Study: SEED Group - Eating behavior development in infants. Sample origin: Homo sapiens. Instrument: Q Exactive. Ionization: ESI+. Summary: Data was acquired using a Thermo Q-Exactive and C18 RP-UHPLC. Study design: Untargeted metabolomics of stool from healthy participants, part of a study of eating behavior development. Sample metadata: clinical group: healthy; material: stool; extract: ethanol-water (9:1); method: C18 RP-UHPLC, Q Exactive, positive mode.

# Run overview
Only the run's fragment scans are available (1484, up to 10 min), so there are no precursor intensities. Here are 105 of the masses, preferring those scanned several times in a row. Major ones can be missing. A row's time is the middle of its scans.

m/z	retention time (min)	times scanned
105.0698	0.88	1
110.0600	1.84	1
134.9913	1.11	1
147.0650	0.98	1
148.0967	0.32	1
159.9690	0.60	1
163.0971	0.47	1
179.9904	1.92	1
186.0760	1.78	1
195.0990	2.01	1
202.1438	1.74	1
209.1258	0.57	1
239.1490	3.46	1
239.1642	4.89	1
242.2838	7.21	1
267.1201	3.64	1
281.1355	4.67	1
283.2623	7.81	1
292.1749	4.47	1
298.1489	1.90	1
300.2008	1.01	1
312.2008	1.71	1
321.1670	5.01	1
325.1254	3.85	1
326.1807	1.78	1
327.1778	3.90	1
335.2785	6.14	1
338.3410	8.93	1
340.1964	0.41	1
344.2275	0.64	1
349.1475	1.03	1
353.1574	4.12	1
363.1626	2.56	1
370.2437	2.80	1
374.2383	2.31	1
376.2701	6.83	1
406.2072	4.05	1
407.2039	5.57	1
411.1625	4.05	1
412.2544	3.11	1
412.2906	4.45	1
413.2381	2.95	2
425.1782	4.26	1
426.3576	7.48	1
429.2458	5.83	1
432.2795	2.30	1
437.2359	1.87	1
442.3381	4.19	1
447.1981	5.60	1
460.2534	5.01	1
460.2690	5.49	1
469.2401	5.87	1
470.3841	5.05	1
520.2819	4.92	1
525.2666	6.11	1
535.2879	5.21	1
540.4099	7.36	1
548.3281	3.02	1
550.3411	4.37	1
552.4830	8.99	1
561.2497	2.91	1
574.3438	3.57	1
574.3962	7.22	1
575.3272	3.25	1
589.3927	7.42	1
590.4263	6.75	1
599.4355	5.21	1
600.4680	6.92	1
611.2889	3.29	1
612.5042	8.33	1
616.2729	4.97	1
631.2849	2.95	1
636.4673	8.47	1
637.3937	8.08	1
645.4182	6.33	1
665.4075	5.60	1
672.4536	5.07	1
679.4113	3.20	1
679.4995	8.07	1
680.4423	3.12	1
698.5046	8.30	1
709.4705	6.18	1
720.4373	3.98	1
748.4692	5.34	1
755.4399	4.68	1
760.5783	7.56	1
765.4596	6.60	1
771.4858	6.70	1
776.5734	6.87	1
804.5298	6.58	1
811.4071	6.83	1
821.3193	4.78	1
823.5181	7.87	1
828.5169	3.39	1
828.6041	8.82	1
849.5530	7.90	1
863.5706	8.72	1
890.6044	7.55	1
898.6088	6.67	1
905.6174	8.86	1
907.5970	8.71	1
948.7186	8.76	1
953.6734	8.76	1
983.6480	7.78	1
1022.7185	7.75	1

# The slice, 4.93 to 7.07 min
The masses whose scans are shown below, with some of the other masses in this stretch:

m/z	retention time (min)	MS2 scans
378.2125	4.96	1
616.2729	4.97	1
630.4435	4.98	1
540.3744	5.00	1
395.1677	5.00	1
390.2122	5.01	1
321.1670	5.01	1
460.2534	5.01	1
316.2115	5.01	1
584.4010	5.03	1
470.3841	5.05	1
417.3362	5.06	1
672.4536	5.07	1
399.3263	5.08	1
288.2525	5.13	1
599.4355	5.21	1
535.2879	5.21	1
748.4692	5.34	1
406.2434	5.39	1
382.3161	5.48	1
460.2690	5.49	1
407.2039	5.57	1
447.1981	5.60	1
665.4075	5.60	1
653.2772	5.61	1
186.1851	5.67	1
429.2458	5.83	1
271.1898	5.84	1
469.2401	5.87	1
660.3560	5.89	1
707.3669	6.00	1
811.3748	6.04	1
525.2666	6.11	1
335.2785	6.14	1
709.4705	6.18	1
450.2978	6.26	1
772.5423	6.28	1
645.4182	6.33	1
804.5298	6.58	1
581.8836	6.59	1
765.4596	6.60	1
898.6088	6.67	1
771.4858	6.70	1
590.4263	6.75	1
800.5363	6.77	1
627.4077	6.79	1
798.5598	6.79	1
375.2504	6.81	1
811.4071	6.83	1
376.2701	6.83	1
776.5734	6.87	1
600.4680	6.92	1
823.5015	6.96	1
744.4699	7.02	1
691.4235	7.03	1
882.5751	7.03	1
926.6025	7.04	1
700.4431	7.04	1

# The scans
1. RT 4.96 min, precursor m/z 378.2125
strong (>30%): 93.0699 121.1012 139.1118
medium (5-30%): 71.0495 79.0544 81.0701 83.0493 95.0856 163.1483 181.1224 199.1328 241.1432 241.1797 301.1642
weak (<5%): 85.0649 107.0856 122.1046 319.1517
Likely formula C17H28O8 ([M+NH4]+, ion C17H32NO8+). Class: Carboxylic acids and derivatives.
Peaks:
- 71.0495: C4H7O+
- 79.0544: C6H7+
- 81.0701: C6H9+
- 83.0493: C5H7O+
- 85.0649: C5H9O+
- 93.0699: C7H9+
- 95.0856: C7H11+
- 107.0856: C8H11+
- 121.1012: C9H13+
- 139.1118: C9H15O+
- 163.1483: C12H19+
- 181.1224: C11H17O2+
- 199.1328: C11H19O3+
- 241.1432: C13H21O4+
- 241.1797: C14H25O3+
- 301.1642: C15H25O6+ loss of C2H7NO2
Candidates for C17H28O8 [M+NH4]+, with the chance of each:
- 4,6,8-triacetyloxynonan-2-yl acetate, CC(=O)OC(C)CC(CC(CC(C)OC(C)=O)OC(C)=O)OC(C)=O, p=0.10
- [(2R,3R,4R,5S)-3,4,5-triacetyloxynonan-2-yl] acetate, CCCCC(OC(C)=O)C(OC(C)=O)C(OC(C)=O)C(C)OC(C)=O, p=0.09
- [5-acetyloxy-3,3-bis(2-acetyloxyethyl)pentyl] acetate, CC(=O)OCCC(CCOC(C)=O)(CCOC(C)=O)CCOC(C)=O, p=0.03
- other, p=0.78

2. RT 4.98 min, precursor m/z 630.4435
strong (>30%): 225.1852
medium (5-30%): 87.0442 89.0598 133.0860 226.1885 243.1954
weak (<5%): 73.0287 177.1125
Likely formula C30H60O12 ([M+NH4]+, ion C30H64NO12+).
Peaks:
- 73.0287: C3H5O2+
- 87.0442: C4H7O2+
- 89.0598: C4H9O2+
- 177.1125: C8H17O4+
- 225.1852: C14H25O2+
- 243.1954: C14H27O3+

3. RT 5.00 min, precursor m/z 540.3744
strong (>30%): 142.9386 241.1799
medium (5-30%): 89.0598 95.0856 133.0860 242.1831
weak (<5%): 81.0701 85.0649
Likely formula C26H50O10 ([M+NH4]+, ion C26H54NO10+).
Peaks:
- 81.0701: C6H9+
- 85.0649: C5H9O+
- 89.0598: C4H9O2+
- 95.0856: C7H11+
- 241.1799: C14H25O3+

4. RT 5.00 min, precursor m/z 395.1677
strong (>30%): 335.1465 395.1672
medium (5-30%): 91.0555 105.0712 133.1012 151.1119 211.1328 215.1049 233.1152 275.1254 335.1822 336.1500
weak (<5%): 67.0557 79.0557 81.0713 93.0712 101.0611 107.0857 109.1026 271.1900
Likely formula C18H28O8 ([M+Na]+, ion C18H28NaO8+).
Peaks:
- 107.0857: C8H11+
- 151.1119: C10H15O+
- 211.1328: C12H19O3+
- 215.1049: C12H16NaO2+
- 233.1152: C12H18NaO3+
- 271.1900: C15H27O4+
- 275.1254: C14H20NaO4+
- 335.1465: C16H24NaO6+ loss of C2H4O2
- 395.1672: precursor

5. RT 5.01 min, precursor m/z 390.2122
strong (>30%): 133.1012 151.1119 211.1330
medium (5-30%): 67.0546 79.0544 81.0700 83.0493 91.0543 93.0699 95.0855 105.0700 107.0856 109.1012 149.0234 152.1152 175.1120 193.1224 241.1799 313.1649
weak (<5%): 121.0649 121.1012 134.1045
Comes out with scan 4, and together they fit one molecule, C18H28O8, as [M+Na]+ there and [M+NH4]+ here. That would make the ion C18H32NO8+.
Peaks:
- 67.0546: C5H7+
- 79.0544: C6H7+
- 81.0700: C6H9+
- 83.0493: C5H7O+
- 91.0543: C7H7+
- 93.0699: C7H9+
- 95.0855: C7H11+
- 105.0700: C8H9+
- 107.0856: C8H11+
- 109.1012: C8H13+
- 121.0649: C8H9O+
- 121.1012: C9H13+
- 149.0234: C8H5O3+
- 151.1119: C10H15O+
- 175.1120: C12H15O+
- 193.1224: C12H17O2+
- 211.1330: C12H19O3+
- 241.1799: C14H25O3+
- 313.1649: C16H25O6+ loss of C2H7NO2

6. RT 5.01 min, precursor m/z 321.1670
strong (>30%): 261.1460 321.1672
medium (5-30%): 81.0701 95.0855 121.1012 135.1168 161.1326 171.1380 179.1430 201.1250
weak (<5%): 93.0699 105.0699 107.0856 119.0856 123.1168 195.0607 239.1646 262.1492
Likely formula C16H26O5 ([M+Na]+, ion C16H26NaO5+).
Peaks:
- 81.0701: C6H9+
- 93.0699: C7H9+
- 95.0855: C7H11+
- 105.0699: C8H9+
- 107.0856: C8H11+
- 119.0856: C9H11+
- 121.1012: C9H13+
- 123.1168: C9H15+
- 135.1168: C10H15+
- 161.1326: C12H17+
- 171.1380: C10H19O2+
- 179.1430: C12H19O+
- 201.1250: C12H18NaO+
- 239.1646: C14H23O3+ loss of C2H3NaO2
- 261.1460: C14H22NaO3+ loss of C2H4O2
- 321.1672: precursor

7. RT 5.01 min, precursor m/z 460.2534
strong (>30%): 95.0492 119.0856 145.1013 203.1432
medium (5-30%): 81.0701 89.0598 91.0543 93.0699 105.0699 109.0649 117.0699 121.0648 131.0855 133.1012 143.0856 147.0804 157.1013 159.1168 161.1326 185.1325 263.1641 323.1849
Likely formula C22H34O9 ([M+NH4]+, ion C22H38NO9+).
Peaks:
- 81.0701: C6H9+
- 89.0598: C4H9O2+
- 91.0543: C7H7+
- 93.0699: C7H9+
- 95.0492: C6H7O+
- 105.0699: C8H9+
- 109.0649: C7H9O+
- 117.0699: C9H9+
- 119.0856: C9H11+
- 121.0648: C8H9O+
- 131.0855: C10H11+
- 143.0856: C11H11+
- 145.1013: C11H13+
- 147.0804: C10H11O+
- 157.1013: C12H13+
- 159.1168: C12H15+
- 161.1326: C12H17+
- 185.1325: C14H17+
- 203.1432: C14H19O+
- 263.1641: C16H23O3+
- 323.1849: C18H27O5+

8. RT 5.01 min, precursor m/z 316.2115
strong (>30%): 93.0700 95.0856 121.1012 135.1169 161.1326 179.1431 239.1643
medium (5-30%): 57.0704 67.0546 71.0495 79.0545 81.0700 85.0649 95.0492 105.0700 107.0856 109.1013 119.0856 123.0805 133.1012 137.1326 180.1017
Comes out with scan 6, and the two masses fit one molecule, C16H26O5, as [M+Na]+ there and [M+NH4]+ here. So this ion is probably C16H30NO5+.
Peaks:
- 57.0704: C4H9+
- 67.0546: C5H7+
- 71.0495: C4H7O+
- 79.0545: C6H7+
- 81.0700: C6H9+
- 85.0649: C5H9O+
- 93.0700: C7H9+
- 95.0492: C6H7O+
- 95.0856: C7H11+
- 105.0700: C8H9+
- 107.0856: C8H11+
- 109.1013: C8H13+
- 119.0856: C9H11+
- 121.1012: C9H13+
- 123.0805: C8H11O+
- 135.1169: C10H15+
- 137.1326: C10H17+
- 161.1326: C12H17+
- 179.1431: C12H19O+
- 239.1643: C14H23O3+ loss of C2H7NO2

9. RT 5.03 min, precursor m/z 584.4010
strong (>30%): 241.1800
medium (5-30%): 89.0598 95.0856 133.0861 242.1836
Likely formula C28H54O11 ([M+NH4]+, ion C28H58NO11+).
Peaks:
- 89.0598: C4H9O2+
- 95.0856: C7H11+
- 241.1800: C14H25O3+

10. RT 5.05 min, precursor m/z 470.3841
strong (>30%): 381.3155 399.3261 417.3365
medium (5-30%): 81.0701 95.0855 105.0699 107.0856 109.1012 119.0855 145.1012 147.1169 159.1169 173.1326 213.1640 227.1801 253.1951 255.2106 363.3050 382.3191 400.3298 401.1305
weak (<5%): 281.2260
Likely formula C27H48O5 ([M+NH4]+, ion C27H52NO5+).
Peaks:
- 81.0701: C6H9+
- 95.0855: C7H11+
- 105.0699: C8H9+
- 107.0856: C8H11+
- 109.1012: C8H13+
- 119.0855: C9H11+
- 145.1012: C11H13+
- 147.1169: C11H15+
- 159.1169: C12H15+
- 173.1326: C13H17+
- 213.1640: C16H21+
- 227.1801: C17H23+
- 253.1951: C19H25+
- 255.2106: C19H27+
- 381.3155: C27H41O+
- 399.3261: C27H43O2+
- 417.3365: C27H45O3+ loss of 2 H2O + NH3
Candidates for C27H48O5 [M+NH4]+, with the chance of each:
- 5beta-Bufol, CC(CCCC(C)(O)CO)C1CCC2C3C(O)CC4CC(O)CCC4(C)C3CC(O)C12C, p=0.14
- 5b-Cholestane-3a,7a,12a,24,25-pentol, CC(CCC(O)C(C)(C)O)C1CCC2C3C(O)CC4CC(O)CCC4(C)C3CC(O)C12C, p=0.08
- 5b-Cholestane-3a,7a,12a,23R,25-pentol, CC(CC(O)CC(C)(C)O)C1CCC2C3C(O)CC4CC(O)CCC4(C)C3CC(O)C12C, p=0.05
- 5beta-cholestane-3alpha,7alpha,12alpha,24,26-pentol, CC(CO)C(O)CCC(C)C1CCC2C3C(O)CC4CC(O)CCC4(C)C3CC(O)C12C, p=0.04
- other, p=0.69

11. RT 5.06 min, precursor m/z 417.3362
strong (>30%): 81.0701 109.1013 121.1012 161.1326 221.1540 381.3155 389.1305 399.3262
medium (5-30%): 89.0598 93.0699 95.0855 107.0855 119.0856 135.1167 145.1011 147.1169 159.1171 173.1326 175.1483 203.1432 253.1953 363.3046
Comes out with scan 10, and together they fit one molecule, C27H48O5, as [M+NH4]+ there and [M+H-2H2O]+ here. That would make the ion C27H45O3+.
Peaks:
- 81.0701: C6H9+
- 93.0699: C7H9+
- 95.0855: C7H11+
- 107.0855: C8H11+
- 109.1013: C8H13+
- 119.0856: C9H11+
- 121.1012: C9H13+
- 135.1167: C10H15+
- 145.1011: C11H13+
- 147.1169: C11H15+
- 159.1171: C12H15+
- 161.1326: C12H17+
- 173.1326: C13H17+
- 175.1483: C13H19+
- 203.1432: C14H19O+
- 221.1540: C14H21O2+
- 363.3046: C27H39+ loss of 3 H2O
- 381.3155: C27H41O+ loss of 2 H2O
- 399.3262: C27H43O2+ loss of H2O
Candidates for C27H44O3 [M+H]+, with the chance of each:
- Secalciferol, C=C1CCC(O)CC1=CC=C1CCCC2(C)C1CCC2C(C)CCC(O)C(C)(C)O, p=0.16
- 22,25-dihydroxyvitamin D3, C=C1CCC(O)CC1=CC=C1CCCC2(C)C1CCC2C(C)C(O)CCC(C)(C)O, p=0.06
- C=C1CCC(O)CC1=CC=C1CCCC2(C)C1CCC2C(C)CCCC(C)(O)CO, p=0.05
- epoxy-7alpha-hydroxycholesterol, CC(CCC1OC1(C)C)C1CCC2C3C(O)C=C4CC(O)CCC4(C)C3CCC12C, p=0.04
- 20S,24S-dihydroxycholecalciferol, C=C1CCC(O)CC1=CC=C1CCCC2(C)C1CCC2C(C)(O)CCC(O)C(C)C, p=0.03
- other, p=0.66

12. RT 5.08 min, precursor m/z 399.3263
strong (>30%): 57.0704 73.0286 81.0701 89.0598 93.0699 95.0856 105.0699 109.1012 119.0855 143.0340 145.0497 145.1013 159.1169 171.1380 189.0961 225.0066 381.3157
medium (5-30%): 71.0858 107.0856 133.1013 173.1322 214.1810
The ion is C27H43O2+.
Peaks:
- 57.0704: C4H9+
- 71.0858: C5H11+
- 73.0286: C3H5O2+
- 81.0701: C6H9+
- 93.0699: C7H9+
- 95.0856: C7H11+
- 105.0699: C8H9+
- 107.0856: C8H11+
- 109.1012: C8H13+
- 119.0855: C9H11+
- 145.1013: C11H13+
- 159.1169: C12H15+
- 171.1380: C10H19O2+
- 173.1322: C13H17+
- 381.3157: C27H41O+ loss of H2O

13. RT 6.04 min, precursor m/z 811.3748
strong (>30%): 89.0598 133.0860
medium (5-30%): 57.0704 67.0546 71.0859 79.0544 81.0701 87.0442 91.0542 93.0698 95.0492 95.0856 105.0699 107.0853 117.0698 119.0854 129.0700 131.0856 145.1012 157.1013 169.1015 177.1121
Small ions: 169.1015 C13H13+, 157.1013 C12H13+, 145.1012 C11H13+, 131.0856 C10H11+, 129.0700 C10H9+, 119.0854 C9H11+, 117.0698 C9H9+, 107.0853 C8H11+, 105.0699 C8H9+, 95.0856 C7H11+, 95.0492 C6H7O+, 93.0698 C7H9+, 91.0542 C7H7+, 89.0598 C4H9O2+, 87.0442 C4H7O2+, 81.0701 C6H9+, 79.0544 C6H7+, 71.0859 C5H11+, 67.0546 C5H7+, 57.0704 C4H9+.

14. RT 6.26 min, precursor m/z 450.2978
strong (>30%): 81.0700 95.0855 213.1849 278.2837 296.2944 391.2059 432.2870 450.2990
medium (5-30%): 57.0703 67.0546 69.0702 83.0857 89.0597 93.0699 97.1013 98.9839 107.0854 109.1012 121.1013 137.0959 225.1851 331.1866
Best ion formula, uncertain: C22H45NO6P+.
Peaks:
- 57.0703: C4H9+
- 67.0546: C5H7+
- 69.0702: C5H9+
- 81.0700: C6H9+
- 83.0857: C6H11+
- 93.0699: C7H9+
- 95.0855: C7H11+
- 97.1013: C7H13+
- 98.9839: H4O4P+
- 107.0854: C8H11+
- 109.1012: C8H13+
- 121.1013: C9H13+
- 137.0959: C9H13O+
- 213.1849: C13H25O2+
- 225.1851: C14H25O2+
- 278.2837: C19H36N+
- 296.2944: C19H38NO+
- 432.2870: C22H43NO5P+ loss of H2O
- 450.2990: precursor

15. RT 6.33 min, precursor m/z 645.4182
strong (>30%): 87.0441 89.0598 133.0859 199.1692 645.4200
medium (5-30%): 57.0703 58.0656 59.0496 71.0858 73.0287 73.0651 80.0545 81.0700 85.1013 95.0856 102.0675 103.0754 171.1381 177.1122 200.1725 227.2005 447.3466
Likely formula C32H62O11 ([M+Na]+, ion C32H62NaO11+). Another ion of the same compound would help confirm this.
Peaks:
- 57.0703: C4H9+
- 59.0496: C3H7O+
- 71.0858: C5H11+
- 73.0287: C3H5O2+
- 73.0651: C4H9O+
- 81.0700: C6H9+
- 85.1013: C6H13+
- 87.0441: C4H7O2+
- 89.0598: C4H9O2+
- 95.0856: C7H11+
- 103.0754: C5H11O2+
- 171.1381: C10H19O2+
- 177.1122: C8H17O4+
- 199.1692: C12H23O2+
- 227.2005: C14H27O2+
- 645.4200: precursor

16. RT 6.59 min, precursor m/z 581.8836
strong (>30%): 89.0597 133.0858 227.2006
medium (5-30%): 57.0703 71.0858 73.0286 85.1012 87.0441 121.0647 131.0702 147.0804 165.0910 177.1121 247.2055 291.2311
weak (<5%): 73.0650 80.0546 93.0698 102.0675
Small ions: 131.0702 C6H11O3+, 121.0647 C8H9O+, 89.0597 C4H9O2+, 87.0441 C4H7O2+, 85.1012 C6H13+, 73.0286 C3H5O2+, 71.0858 C5H11+, 57.0703 C4H9+.

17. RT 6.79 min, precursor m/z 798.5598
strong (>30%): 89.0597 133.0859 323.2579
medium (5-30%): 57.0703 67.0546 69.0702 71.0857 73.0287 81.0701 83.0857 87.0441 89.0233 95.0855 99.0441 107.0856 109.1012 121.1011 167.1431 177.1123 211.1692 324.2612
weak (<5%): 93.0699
Small ions: 167.1431 C11H19O+, 121.1011 C9H13+, 109.1012 C8H13+, 107.0856 C8H11+, 99.0441 C5H7O2+, 95.0855 C7H11+, 89.0597 C4H9O2+, 89.0233 C3H5O3+, 87.0441 C4H7O2+, 83.0857 C6H11+, 81.0701 C6H9+, 73.0287 C3H5O2+, 71.0857 C5H11+, 69.0702 C5H9+, 67.0546 C5H7+, 57.0703 C4H9+.

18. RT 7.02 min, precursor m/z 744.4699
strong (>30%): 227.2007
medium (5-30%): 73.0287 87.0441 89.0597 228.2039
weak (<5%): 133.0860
Tentative formulas, best first: C42H66NO10+, score 0.11. Small ions: 89.0597 C4H9O2+, 87.0441 C4H7O2+, 73.0287 C3H5O2+.

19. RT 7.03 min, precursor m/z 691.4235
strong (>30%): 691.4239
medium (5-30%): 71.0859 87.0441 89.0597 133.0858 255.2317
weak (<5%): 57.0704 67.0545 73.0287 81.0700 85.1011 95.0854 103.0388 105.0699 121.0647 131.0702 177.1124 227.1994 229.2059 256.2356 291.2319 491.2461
Likely formula C33H64O13 ([M+Na]+, ion C33H64NaO13+). Another ion of the same compound would help confirm this.
Peaks:
- 57.0704: C4H9+
- 67.0545: C5H7+
- 71.0859: C5H11+
- 73.0287: C3H5O2+
- 81.0700: C6H9+
- 85.1011: C6H13+
- 87.0441: C4H7O2+
- 89.0597: C4H9O2+
- 95.0854: C7H11+
- 103.0388: C4H7O3+
- 105.0699: C8H9+
- 121.0647: C8H9O+
- 131.0702: C6H11O3+
- 177.1124: C8H17O4+
- 255.2317: C16H31O2+
- 291.2319: C19H31O2+
- 491.2461: C21H40NaO11+
- 691.4239: precursor

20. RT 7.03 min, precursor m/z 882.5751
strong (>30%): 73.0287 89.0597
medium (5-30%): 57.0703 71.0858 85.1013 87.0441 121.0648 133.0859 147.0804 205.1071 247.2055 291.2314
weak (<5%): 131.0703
Small ions: 121.0648 C8H9O+, 89.0597 C4H9O2+, 87.0441 C4H7O2+, 85.1013 C6H13+, 73.0287 C3H5O2+, 71.0858 C5H11+, 57.0703 C4H9+.

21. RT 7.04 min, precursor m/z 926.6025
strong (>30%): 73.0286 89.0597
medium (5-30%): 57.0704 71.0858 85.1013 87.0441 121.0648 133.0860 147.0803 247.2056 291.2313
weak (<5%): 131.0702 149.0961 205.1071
Small ions: 121.0648 C8H9O+, 89.0597 C4H9O2+, 87.0441 C4H7O2+, 85.1013 C6H13+, 73.0286 C3H5O2+, 71.0858 C5H11+, 57.0704 C4H9+.

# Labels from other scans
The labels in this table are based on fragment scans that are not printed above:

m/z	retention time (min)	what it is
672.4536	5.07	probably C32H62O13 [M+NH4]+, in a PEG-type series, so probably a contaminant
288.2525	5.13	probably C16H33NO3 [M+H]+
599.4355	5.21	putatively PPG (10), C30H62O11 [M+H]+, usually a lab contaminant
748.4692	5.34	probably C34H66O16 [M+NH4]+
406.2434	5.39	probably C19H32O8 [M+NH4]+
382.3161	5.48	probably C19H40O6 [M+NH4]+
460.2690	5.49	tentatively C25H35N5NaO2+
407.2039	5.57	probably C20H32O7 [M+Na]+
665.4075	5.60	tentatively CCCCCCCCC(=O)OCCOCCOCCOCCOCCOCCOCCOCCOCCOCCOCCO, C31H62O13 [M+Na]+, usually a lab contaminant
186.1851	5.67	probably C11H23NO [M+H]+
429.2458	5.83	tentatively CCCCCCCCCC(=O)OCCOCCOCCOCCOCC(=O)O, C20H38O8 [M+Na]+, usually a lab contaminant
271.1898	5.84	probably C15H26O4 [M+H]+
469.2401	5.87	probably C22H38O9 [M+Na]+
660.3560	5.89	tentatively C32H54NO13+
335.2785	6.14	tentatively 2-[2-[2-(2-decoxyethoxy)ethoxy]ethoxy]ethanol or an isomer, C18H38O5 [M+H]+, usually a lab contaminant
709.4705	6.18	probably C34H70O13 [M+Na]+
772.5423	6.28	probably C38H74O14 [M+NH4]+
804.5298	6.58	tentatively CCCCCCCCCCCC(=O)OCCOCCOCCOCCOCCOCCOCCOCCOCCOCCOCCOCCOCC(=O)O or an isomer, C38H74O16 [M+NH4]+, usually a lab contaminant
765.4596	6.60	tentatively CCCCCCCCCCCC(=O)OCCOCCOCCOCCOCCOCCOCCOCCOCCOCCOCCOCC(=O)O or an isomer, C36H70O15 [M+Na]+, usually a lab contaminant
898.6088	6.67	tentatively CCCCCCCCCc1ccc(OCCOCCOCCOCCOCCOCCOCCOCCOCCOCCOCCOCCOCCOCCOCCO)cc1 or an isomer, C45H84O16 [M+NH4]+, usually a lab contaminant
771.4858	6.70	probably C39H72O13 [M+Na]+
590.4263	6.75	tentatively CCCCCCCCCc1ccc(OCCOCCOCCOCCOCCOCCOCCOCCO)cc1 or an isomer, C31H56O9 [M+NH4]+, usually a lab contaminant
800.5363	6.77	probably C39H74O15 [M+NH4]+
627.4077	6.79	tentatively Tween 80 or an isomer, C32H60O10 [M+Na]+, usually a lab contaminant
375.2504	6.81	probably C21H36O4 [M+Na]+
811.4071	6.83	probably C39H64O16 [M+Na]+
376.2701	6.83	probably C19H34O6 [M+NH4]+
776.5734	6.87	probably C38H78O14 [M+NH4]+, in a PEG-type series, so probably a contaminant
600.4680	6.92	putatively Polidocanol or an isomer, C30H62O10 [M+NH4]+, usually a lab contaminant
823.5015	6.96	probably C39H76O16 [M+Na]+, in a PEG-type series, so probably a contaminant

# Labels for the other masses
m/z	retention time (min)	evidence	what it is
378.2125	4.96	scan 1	probably C17H28O8 [M+NH4]+
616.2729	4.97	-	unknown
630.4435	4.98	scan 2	probably C30H60O12 [M+NH4]+
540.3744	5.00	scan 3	probably C26H50O10 [M+NH4]+, in a PEG-type series, so probably a contaminant
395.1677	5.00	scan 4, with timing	probably [M+Na]+ of the molecule that gives 390.2122 (C18H28O8)
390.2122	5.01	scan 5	probably C18H28O8 [M+NH4]+
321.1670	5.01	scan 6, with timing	probably [M+Na]+ of the molecule that gives 316.2115 (C16H26O5)
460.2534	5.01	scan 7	probably C22H34O9 [M+NH4]+
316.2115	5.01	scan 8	probably C16H26O5 [M+NH4]+
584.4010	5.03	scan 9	probably C28H54O11 [M+NH4]+, in a PEG-type series, so probably a contaminant
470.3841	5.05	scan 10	probably C27H48O5 [M+NH4]+
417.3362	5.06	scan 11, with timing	probably [M+H-2H2O]+ of the molecule that gives 470.3841 (C27H48O5)
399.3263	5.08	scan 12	C27H43O2+
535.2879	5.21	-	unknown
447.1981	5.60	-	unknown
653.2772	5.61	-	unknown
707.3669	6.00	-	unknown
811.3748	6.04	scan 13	unknown
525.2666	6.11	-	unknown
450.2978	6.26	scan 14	tentatively C22H45NO6P+
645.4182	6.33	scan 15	probably C32H62O11 [M+Na]+
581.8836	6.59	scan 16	unknown
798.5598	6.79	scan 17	unknown
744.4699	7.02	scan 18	unknown
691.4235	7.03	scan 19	probably C33H64O13 [M+Na]+, in a PEG-type series, so probably a contaminant
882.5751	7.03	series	likely an ethoxylated polymer, in a series 44.026 Da apart in neutral mass
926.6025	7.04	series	likely an ethoxylated polymer, in a series 44.026 Da apart in neutral mass
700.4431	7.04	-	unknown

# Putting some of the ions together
- At 5.01 min, 2 masses probably come from one molecule, C18H28O8: 390.2122 [M+NH4]+ and 395.1677 [M+Na]+.
- At 5.01 min, 2 masses probably come from one molecule, C16H26O5: 316.2115 [M+NH4]+ and 321.1670 [M+Na]+.
- At 5.05 min, 2 masses probably come from one molecule, C27H48O5: 470.3841 [M+NH4]+ and 417.3362 [M+H-2H2O]+.